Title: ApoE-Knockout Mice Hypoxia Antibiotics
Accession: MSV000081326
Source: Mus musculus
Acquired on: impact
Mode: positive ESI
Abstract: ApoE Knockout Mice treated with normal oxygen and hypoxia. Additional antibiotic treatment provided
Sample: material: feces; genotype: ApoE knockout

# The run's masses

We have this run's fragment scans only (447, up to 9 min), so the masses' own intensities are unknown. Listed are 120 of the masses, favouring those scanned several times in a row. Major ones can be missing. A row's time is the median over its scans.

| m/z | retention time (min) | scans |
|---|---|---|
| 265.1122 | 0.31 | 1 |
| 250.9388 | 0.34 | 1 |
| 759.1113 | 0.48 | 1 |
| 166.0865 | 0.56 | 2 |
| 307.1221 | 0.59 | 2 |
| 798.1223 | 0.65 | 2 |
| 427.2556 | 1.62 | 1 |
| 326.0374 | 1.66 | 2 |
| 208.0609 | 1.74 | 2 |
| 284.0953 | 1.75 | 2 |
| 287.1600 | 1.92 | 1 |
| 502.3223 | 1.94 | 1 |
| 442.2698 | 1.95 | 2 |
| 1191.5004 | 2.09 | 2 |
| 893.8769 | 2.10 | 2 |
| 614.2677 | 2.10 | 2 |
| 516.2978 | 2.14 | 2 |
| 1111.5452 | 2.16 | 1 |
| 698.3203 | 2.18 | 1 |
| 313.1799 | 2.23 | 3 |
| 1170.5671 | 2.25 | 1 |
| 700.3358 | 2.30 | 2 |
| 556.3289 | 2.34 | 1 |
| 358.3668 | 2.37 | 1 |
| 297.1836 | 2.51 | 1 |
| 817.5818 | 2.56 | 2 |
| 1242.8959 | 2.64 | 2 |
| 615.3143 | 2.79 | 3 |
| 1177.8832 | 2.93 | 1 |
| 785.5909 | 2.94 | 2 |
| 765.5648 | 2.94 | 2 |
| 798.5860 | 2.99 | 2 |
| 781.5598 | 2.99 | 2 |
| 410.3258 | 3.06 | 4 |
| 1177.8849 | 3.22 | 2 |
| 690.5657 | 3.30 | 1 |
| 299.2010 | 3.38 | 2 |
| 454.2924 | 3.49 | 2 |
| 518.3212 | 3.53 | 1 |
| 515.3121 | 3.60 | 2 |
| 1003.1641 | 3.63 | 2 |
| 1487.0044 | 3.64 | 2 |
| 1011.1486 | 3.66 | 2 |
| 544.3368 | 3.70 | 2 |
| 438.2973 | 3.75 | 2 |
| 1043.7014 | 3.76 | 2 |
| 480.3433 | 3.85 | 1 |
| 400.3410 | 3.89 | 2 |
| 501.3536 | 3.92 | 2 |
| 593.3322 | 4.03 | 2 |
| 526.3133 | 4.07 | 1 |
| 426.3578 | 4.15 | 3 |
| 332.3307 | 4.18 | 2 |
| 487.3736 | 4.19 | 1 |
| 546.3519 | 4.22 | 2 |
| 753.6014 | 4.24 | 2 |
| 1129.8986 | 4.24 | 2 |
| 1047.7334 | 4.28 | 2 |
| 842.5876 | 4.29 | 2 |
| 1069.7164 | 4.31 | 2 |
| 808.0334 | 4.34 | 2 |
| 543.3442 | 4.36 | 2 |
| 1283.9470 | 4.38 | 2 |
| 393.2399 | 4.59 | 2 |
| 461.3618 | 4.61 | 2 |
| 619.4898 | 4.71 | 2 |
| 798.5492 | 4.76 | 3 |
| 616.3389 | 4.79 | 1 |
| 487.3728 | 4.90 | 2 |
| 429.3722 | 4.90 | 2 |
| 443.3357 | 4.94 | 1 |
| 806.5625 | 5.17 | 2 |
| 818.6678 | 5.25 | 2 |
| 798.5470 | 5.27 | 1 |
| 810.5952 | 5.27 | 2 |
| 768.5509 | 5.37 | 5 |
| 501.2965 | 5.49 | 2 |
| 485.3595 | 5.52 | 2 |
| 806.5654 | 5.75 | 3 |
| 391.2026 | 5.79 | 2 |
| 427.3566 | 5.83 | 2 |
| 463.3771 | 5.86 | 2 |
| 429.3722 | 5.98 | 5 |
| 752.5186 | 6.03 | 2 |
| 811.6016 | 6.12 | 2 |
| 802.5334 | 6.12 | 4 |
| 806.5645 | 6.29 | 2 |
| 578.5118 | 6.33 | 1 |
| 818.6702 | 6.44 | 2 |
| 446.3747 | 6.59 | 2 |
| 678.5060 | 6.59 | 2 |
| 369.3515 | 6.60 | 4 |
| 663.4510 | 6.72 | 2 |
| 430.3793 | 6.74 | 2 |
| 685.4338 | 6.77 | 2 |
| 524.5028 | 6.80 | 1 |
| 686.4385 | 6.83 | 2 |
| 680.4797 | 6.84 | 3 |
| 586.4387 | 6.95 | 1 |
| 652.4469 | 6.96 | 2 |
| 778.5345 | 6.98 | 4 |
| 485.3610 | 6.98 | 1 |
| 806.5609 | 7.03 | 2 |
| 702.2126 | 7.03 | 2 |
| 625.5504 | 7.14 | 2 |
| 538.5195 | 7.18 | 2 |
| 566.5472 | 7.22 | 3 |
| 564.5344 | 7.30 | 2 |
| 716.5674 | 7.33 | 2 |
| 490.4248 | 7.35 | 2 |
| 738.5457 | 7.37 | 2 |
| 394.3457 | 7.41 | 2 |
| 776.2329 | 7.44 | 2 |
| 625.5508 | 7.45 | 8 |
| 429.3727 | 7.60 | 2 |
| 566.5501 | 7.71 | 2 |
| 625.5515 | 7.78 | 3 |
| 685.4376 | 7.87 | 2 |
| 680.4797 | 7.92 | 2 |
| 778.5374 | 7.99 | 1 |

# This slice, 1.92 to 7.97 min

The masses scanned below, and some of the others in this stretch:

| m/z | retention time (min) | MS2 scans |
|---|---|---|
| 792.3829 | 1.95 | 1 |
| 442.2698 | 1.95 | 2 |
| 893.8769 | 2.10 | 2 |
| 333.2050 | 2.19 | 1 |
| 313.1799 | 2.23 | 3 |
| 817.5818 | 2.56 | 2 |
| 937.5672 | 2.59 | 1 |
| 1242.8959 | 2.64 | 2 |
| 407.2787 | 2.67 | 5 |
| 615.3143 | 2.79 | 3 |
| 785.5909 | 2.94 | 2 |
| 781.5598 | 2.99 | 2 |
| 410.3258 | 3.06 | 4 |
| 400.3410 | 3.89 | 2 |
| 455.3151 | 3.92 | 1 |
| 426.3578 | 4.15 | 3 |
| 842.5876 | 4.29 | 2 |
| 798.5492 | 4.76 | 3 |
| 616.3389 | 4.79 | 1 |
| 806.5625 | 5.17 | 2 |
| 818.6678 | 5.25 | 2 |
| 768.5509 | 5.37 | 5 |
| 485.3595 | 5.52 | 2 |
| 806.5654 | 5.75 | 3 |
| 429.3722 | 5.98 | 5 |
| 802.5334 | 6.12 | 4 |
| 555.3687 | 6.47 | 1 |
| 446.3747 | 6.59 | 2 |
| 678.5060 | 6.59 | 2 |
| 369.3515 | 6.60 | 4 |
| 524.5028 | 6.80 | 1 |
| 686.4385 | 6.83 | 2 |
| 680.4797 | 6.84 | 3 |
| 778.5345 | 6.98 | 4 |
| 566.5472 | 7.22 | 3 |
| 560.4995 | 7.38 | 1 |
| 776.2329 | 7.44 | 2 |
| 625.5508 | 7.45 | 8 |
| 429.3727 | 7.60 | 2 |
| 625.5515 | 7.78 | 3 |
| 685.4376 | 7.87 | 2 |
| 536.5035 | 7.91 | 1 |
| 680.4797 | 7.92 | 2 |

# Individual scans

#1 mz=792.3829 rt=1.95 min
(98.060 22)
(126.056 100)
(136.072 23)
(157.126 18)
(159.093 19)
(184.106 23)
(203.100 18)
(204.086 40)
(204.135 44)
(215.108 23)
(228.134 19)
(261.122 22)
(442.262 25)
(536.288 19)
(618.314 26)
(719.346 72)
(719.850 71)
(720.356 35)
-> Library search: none. Formula: undetermined. By mass alone: 126.056 C6H8NO2+, 98.060 C5H8NO+.

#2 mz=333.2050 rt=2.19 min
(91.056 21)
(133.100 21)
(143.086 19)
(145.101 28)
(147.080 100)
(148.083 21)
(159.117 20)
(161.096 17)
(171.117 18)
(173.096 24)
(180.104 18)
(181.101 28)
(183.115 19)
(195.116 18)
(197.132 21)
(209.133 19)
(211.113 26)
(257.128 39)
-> Ion C20H29O4+, likely [M+H]+ of C20H28O4; structure open.
Peaks: 197.132 C15H17+; 181.101 C14H13+; 173.096 C12H13O+; 171.117 C13H15+; 161.096 C11H13O+; 159.117 C12H15+; 147.080 C10H11O+; 145.101 C11H13+; 143.086 C11H11+; 133.100 C10H13+

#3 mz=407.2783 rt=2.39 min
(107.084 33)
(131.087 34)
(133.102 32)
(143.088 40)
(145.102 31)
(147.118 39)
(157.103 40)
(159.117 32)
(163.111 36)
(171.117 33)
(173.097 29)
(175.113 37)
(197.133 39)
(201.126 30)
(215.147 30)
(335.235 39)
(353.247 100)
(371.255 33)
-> Ion C24H39O5+, likely [M+H]+ of C24H38O5; structure open. Likely class: Steroids and steroid derivatives.
Peaks: 353.247 C24H33O2+; 335.235 C24H31O+; 201.126 C14H17O+; 197.133 C15H17+; 173.097 C12H13O+; 171.117 C13H15+; 163.111 C11H15O+; 159.117 C12H15+; 145.102 C11H13+; 133.102 C10H13+

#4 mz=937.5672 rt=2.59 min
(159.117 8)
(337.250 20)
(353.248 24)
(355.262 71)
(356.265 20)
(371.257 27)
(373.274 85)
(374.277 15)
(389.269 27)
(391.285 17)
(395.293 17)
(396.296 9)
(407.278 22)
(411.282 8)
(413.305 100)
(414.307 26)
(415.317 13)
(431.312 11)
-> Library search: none. Formula: undetermined. By mass alone: 159.117 C12H15+.

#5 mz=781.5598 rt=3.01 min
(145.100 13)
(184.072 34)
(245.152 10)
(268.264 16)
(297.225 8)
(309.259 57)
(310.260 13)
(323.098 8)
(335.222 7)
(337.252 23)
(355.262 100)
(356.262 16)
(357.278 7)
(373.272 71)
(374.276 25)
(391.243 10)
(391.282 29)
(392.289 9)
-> [2M+H]+ of C24H38O4. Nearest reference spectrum 12-Ketolithocholic acid, CC(CCC(=O)O)C1CCC2C3CCC4CC(O)CCC4(C)C3CC(=O)C12C; the fit is partial, so an isomer is as likely. Compound class: Lipids and lipid-like molecules / Steroids and steroid derivatives.
Peaks: 391.282 C24H39O4+; 373.272 C24H37O3+; 355.262 C24H35O2+; 337.252 C24H33O+; 309.259 C23H33+

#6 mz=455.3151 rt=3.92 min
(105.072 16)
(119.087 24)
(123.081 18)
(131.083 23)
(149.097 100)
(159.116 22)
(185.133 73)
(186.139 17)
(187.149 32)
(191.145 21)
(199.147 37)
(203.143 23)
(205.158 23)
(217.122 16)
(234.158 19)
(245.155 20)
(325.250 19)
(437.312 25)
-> The ion is C29H43O4+.
Peaks: 245.155 C16H21O2+; 217.122 C14H17O2+; 205.158 C14H21O+; 203.143 C14H19O+; 187.149 C14H19+; 185.133 C14H17+; 159.116 C12H15+; 149.097 C10H13O+; 123.081 C8H11O+

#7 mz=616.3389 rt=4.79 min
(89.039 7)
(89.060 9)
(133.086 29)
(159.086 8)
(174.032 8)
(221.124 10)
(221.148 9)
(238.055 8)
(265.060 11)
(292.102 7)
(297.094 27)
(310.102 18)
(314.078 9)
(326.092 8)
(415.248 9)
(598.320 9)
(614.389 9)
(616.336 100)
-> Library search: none. Formula: undetermined. By mass alone: 89.060 C4H9O2+, 89.039 C7H5+. Commonly read as 89.060 (polyethylene glycol unit), though other structures fit.

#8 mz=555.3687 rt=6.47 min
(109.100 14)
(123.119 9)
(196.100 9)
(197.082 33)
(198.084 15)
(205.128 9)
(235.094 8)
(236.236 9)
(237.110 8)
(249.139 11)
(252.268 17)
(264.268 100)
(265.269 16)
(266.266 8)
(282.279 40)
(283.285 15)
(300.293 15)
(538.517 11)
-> Ion formula probably C34H51O6+. This ion alone may not settle the call. Much of the strong signal is not assigned to this ion.

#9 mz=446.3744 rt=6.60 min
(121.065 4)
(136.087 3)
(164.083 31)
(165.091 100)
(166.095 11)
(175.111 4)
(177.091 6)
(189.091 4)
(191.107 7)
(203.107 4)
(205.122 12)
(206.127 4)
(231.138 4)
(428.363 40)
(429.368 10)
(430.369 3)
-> Formula only (level 4): C27H47N3O2, [M+H]+.
Peaks: 428.363 C27H46N3O+; 205.122 C13H17O2+; 191.107 C12H15O2+; 189.091 C12H13O2+; 177.091 C11H13O2+; 165.091 C10H13O2+; 164.083 C10H12O2+•

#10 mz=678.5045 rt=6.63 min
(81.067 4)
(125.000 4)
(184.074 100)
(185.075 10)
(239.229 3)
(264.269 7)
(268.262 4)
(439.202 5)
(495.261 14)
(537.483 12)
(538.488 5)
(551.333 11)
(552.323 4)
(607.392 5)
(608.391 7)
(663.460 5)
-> The ion is C36H73NO8P+. Likely class: Glycerophospholipids.
Peaks: 264.269 C18H34N+; 184.074 C5H15NO4P+

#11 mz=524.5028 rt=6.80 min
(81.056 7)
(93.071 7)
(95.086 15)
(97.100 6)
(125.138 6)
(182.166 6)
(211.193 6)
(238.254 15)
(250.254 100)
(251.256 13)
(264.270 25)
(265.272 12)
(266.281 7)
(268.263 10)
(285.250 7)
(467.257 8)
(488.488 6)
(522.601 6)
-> Ion C33H66NO3+, likely [M+H]+ of C33H65NO3; structure open. Likely class: Sphingolipids.
Peaks: 268.263 C17H34NO+; 264.270 C18H34N+; 250.254 C17H32N+; 238.254 C16H32N+; 97.100 C7H13+; 95.086 C7H11+

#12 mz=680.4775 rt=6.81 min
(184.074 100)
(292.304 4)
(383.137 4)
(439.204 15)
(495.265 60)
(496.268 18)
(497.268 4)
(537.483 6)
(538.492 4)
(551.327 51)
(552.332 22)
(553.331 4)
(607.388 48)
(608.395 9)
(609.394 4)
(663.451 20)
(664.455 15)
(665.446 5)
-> The ion is C42H67NO4P+.
Peaks: 663.451 C42H64O4P+; 607.388 C38H56O4P+; 551.327 C34H48O4P+; 495.265 C30H40O4P+; 439.204 C26H32O4P+; 184.074 C5H15NO4P+

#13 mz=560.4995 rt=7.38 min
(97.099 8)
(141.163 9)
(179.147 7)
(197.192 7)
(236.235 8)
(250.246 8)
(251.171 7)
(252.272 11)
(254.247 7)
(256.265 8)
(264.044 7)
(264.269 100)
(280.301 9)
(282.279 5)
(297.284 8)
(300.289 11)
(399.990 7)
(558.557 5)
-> Ion formula probably C34H67NNaO3+.
Peaks: 300.289 C18H38NO2+; 282.279 C18H36NO+; 280.301 C19H38N+; 264.269 C18H34N+; 254.247 C16H32NO+; 236.235 C14H31NNa+

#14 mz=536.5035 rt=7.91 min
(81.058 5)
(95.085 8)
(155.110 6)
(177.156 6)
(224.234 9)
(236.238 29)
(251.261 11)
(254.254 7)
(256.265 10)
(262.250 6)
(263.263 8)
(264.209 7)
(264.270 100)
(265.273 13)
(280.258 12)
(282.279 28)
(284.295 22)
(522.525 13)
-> [M+H]+ of Cer 18:1;O2/16:1, C34H65NO3 (rule-based lipid annotation).
Peaks: 284.295 C18H38NO+; 282.279 C18H36NO+; 264.270 C18H34N+; 256.265 C16H34NO+; 236.238 C16H30N+; 95.085 C7H11+

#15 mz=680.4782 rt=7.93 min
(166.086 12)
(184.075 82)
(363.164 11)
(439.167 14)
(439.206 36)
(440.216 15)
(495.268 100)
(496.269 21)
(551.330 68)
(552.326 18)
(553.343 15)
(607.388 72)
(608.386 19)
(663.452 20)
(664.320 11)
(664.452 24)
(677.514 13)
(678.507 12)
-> The ion is C42H67NO4P+.
Peaks: 664.452 C41H63NO4P+; 663.452 C42H64O4P+; 608.386 C37H55NO4P+; 607.388 C38H56O4P+; 553.343 C34H50O4P+; 552.326 C33H47NO4P+; 551.330 C34H48O4P+; 495.268 C30H40O4P+; 439.206 C26H32O4P+; 184.075 C12H10NO+

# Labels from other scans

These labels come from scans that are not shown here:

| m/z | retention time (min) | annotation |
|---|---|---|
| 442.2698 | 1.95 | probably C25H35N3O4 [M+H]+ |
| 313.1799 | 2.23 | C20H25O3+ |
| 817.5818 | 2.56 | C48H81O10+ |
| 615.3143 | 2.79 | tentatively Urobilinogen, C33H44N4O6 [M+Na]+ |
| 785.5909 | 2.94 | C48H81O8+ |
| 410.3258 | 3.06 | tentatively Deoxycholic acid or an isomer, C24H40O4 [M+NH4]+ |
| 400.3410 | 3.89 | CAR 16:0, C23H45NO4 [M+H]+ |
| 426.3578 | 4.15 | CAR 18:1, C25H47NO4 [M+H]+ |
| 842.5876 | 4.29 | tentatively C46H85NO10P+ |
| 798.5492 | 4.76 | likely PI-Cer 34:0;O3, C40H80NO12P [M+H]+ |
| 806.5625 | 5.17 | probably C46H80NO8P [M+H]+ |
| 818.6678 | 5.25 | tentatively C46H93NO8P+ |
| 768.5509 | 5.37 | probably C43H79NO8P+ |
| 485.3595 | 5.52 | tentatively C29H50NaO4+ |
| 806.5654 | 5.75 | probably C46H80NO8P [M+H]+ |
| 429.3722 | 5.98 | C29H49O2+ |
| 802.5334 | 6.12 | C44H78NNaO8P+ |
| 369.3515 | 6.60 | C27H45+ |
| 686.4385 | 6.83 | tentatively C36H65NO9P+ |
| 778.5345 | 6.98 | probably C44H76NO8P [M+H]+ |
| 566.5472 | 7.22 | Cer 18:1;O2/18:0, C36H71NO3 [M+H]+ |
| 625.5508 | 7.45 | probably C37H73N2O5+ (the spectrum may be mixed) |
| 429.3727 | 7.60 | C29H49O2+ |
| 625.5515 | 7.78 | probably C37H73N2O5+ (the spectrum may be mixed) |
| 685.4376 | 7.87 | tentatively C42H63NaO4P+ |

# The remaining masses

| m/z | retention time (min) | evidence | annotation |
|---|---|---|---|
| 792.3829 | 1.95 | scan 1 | unlabelled |
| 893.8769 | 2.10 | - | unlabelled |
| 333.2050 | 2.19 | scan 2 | probably C20H28O4 [M+H]+ |
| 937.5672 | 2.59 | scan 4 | unlabelled |
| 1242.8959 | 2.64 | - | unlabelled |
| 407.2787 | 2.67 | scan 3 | probably C24H38O5 [M+H]+ |
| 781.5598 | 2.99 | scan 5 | tentatively 12-Ketolithocholic acid or an isomer, C24H38O4 [2M+H]+ |
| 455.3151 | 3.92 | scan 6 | C29H43O4+ |
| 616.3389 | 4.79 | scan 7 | unlabelled |
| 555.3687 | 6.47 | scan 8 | tentatively C34H51O6+ (the spectrum may be mixed) |
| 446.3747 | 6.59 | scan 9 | probably C27H47N3O2 [M+H]+ |
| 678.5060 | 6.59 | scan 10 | C36H73NO8P+ |
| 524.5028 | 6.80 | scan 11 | probably C33H65NO3 [M+H]+ |
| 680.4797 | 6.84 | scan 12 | C42H67NO4P+ |
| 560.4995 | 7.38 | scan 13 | tentatively C34H67NNaO3+ |
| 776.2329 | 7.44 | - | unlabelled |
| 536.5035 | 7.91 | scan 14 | Cer 18:1;O2/16:1, C34H65NO3 [M+H]+ |
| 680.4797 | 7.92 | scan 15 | C42H67NO4P+ |